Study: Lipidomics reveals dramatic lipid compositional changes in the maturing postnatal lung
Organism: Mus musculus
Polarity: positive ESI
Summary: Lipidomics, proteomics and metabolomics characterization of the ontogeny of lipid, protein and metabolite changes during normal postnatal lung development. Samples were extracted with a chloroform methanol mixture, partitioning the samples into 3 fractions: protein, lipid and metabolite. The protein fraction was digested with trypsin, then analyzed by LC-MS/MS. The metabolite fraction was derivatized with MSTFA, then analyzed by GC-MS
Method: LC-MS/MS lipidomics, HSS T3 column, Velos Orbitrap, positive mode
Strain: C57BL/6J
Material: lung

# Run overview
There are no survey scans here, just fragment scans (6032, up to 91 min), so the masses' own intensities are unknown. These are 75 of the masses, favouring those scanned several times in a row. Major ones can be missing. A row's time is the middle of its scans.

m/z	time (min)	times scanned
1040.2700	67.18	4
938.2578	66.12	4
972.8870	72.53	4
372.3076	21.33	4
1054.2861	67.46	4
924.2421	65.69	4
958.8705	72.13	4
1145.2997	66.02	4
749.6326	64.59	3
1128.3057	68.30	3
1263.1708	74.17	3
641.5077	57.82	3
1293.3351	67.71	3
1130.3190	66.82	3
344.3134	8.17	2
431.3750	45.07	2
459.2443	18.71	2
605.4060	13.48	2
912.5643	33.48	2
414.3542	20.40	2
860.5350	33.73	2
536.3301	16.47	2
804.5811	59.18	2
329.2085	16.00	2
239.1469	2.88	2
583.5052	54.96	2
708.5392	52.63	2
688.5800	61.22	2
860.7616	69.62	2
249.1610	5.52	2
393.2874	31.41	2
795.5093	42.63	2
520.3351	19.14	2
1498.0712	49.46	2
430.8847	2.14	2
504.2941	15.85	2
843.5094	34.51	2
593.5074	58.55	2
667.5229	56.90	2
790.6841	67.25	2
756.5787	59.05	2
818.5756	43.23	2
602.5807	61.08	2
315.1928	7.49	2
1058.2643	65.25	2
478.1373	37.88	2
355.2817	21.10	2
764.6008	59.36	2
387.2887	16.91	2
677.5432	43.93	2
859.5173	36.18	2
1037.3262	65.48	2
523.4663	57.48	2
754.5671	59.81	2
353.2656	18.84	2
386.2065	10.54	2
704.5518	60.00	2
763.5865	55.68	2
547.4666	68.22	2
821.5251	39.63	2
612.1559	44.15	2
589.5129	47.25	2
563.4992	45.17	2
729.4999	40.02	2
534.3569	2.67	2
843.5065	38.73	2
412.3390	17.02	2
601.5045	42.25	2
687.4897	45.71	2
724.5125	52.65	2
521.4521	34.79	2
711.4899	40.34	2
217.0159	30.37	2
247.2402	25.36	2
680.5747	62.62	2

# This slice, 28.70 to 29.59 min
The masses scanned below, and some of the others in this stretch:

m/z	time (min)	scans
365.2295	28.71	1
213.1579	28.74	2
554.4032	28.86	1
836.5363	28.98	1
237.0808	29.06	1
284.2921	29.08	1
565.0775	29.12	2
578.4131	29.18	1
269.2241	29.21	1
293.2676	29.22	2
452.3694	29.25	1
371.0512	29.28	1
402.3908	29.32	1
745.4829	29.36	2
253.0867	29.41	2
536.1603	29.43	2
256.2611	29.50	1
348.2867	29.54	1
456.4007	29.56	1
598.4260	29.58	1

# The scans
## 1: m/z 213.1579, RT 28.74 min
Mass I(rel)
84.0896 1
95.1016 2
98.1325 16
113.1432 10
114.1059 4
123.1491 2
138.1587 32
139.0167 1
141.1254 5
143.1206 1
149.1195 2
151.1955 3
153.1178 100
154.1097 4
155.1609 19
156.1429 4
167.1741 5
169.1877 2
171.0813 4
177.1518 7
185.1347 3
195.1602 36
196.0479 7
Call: Tentative composition C11H21N2O2+. Some main peaks are unassigned, so the spectrum may be mixed.

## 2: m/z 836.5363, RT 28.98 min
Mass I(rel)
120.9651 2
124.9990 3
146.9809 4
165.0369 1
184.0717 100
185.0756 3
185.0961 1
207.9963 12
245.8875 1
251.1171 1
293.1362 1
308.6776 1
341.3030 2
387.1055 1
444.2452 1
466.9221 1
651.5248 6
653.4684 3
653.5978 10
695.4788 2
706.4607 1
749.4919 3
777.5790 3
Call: Tentatively CCCc1oc(CCCCCCCCC(=O)OCC(COP(=O)([O-])OCC[N+](C)(C)C)OC(=O)CCCC=CCC=CCC=CCC=CCCCCCO)c(C)c1C or a related isomer (C46H78NO10P, [M+H]+). Class: Glycerophospholipids.
Peaks: 184.0717 C5H15NO4P+

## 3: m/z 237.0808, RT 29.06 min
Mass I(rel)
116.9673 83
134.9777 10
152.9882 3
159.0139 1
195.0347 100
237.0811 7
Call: Likely inorganic or metal-containing ion.

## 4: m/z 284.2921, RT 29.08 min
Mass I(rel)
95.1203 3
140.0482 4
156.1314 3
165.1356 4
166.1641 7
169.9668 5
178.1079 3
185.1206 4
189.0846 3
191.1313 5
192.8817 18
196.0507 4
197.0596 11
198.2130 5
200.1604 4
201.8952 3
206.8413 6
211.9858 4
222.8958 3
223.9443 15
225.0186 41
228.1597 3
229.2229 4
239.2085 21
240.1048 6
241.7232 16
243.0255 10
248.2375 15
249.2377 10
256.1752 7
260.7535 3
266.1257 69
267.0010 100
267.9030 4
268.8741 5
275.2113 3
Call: Tentative composition C18H38NO+. Some main peaks are unassigned, so the spectrum may be mixed.

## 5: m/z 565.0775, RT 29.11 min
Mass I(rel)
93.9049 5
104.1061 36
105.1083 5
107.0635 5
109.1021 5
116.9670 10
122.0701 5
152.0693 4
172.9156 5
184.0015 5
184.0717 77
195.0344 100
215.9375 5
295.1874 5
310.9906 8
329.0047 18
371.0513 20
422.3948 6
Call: Tentatively dTDP-D-glucose, Cc1cn(C2CC(O)C(COP(=O)(O)OP(=O)(O)OC3OC(CO)C(O)C(O)C3O)O2)c(=O)[nH]c1=O or a related isomer (C16H26N2O16P2, [M+H]+). This scan alone may not settle the call.
Peaks: 104.1061 C5H14NO+; 152.0693 C8H10NO2+; 184.0717 C5H15NO4P+; 310.9906 C5H13O11P2+
Possible structures for C16H26N2O16P2 [M+H]+ (probability): dTDP-D-glucose, Cc1cn(C2CC(O)C(COP(=O)(O)OP(=O)(O)OC3OC(CO)C(O)C(O)C3O)O2)c(=O)[nH]c1=O: 27%; other: 73%

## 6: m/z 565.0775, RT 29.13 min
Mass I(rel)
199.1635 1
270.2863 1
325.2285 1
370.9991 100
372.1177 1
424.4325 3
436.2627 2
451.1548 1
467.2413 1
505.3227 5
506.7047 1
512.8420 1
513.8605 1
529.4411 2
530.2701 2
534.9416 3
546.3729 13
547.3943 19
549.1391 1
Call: Tentatively dTDP-D-glucose, Cc1cn(C2CC(O)C(COP(=O)(O)OP(=O)(O)OC3OC(CO)C(O)C(O)C3O)O2)c(=O)[nH]c1=O or a related isomer (C16H26N2O16P2, [M+H]+).
Peaks: 370.9991 C10H12O13P+

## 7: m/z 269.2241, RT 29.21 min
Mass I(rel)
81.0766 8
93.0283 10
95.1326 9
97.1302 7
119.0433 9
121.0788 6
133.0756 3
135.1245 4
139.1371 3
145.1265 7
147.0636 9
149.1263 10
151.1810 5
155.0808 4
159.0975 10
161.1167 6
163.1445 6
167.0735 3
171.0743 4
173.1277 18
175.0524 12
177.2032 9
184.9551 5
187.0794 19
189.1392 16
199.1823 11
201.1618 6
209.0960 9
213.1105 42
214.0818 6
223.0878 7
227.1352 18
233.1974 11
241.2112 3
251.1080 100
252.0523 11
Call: Unassigned.

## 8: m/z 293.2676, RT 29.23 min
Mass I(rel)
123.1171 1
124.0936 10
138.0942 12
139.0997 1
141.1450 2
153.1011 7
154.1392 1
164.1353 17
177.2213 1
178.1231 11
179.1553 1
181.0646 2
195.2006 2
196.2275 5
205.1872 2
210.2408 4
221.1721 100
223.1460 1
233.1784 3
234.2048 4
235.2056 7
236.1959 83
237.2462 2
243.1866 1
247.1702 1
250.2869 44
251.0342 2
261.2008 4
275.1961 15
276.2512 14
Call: Ion formula C17H33N4+; adduct and structure open. This scan alone may not settle the call. Some main peaks are unassigned, so the spectrum may be mixed.

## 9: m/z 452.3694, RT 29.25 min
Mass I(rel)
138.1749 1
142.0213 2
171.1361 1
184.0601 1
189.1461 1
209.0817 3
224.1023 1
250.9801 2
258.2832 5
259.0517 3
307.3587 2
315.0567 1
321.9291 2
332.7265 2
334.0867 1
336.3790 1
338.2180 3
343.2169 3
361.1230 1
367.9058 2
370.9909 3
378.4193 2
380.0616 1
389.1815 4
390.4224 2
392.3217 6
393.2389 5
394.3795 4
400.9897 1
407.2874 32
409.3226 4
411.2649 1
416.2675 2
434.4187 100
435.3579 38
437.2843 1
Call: Tentative composition C27H50NO4+. Another ion of the same compound would help confirm this. Some main peaks are unassigned, so the spectrum may be mixed.

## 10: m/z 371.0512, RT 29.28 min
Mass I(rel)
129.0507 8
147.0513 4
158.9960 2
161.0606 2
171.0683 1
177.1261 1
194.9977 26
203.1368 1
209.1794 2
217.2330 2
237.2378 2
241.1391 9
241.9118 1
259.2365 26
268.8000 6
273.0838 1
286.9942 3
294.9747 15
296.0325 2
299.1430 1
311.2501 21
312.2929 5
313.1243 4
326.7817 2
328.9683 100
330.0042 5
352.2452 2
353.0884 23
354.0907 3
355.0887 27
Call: Likely metal adduct ion. This scan alone may not settle the call.

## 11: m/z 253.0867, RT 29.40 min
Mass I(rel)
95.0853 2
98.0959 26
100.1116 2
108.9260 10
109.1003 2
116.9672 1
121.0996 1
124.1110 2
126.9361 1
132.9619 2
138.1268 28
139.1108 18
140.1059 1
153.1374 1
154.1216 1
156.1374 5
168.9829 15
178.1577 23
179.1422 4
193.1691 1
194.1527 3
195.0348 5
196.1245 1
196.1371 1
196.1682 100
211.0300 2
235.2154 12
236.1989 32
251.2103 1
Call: By mass alone: 139.1108 C9H15O+, 98.0959 C6H12N+.

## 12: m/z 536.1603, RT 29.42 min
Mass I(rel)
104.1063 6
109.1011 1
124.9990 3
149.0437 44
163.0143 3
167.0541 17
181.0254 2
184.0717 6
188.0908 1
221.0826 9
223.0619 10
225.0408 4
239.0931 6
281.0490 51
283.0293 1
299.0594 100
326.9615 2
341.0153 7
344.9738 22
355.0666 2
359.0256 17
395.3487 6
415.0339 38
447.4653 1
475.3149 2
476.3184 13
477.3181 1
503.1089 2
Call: By mass alone: 149.0437 C5H9O5+, 104.1063 C5H14NO+.

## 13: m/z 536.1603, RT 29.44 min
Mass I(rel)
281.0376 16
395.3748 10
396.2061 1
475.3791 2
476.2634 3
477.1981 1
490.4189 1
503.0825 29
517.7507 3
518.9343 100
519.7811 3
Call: Likely siloxane background ion. This scan alone may not settle the call.

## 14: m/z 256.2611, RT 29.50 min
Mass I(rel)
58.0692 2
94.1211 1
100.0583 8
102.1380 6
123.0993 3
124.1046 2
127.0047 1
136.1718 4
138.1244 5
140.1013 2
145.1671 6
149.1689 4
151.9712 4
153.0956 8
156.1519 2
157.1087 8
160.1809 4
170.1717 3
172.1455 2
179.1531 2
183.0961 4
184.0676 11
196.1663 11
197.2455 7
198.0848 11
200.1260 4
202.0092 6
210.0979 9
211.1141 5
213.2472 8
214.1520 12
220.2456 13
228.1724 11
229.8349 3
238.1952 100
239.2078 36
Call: Tentative composition C16H34NO+. Some main peaks are unassigned, so the spectrum may be mixed.

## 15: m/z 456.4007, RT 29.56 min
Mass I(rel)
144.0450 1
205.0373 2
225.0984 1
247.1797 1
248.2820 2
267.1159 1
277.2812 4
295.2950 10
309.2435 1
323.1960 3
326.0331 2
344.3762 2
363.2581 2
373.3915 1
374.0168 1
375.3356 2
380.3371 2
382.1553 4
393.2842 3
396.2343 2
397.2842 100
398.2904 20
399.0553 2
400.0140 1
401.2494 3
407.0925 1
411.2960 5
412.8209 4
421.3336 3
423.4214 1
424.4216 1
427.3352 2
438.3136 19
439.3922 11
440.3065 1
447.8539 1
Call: Tentative composition C27H54NO4+. Some main peaks are unassigned, so the spectrum may be mixed.

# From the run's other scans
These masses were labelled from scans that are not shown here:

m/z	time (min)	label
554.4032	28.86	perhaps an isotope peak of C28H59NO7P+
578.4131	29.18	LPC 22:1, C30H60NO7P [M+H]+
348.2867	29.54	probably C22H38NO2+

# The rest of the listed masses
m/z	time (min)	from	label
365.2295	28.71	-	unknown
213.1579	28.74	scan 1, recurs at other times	tentatively C11H21N2O2+ (the spectrum may be mixed) (perhaps background, or a peak's tail)
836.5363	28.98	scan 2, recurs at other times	tentatively CCCc1oc(CCCCCCCCC(=O)OCC(COP(=O)([O-])OCC[N+](C)(C)C)OC(=O)CCCC=CCC=CCC=CCC=CCCCCCO)c(C)c1C or an isomer, C46H78NO10P [M+H]+ (perhaps background, or a peak's tail)
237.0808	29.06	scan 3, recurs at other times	probably an inorganic or metal-containing ion (perhaps background, or a peak's tail)
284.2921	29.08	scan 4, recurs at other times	tentatively C18H38NO+ (the spectrum may be mixed) (perhaps background, or a peak's tail)
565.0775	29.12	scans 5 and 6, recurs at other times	tentatively dTDP-D-glucose or an isomer, C16H26N2O16P2 [M+H]+ (perhaps background, or a peak's tail)
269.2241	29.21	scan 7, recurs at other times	unknown (perhaps background, or a peak's tail)
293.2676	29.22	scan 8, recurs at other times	probably C17H33N4+ (the spectrum may be mixed) (perhaps background, or a peak's tail)
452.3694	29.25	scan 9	tentatively C27H50NO4+ (the spectrum may be mixed)
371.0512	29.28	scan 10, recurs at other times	probably a metal adduct ion (perhaps background, or a peak's tail)
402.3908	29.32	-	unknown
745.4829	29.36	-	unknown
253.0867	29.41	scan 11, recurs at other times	unknown (perhaps background, or a peak's tail)
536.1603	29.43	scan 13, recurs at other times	probably a siloxane background ion (perhaps background, or a peak's tail)
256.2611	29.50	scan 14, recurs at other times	tentatively C16H34NO+ (the spectrum may be mixed) (perhaps background, or a peak's tail)
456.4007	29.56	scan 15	tentatively C27H54NO4+ (the spectrum may be mixed)
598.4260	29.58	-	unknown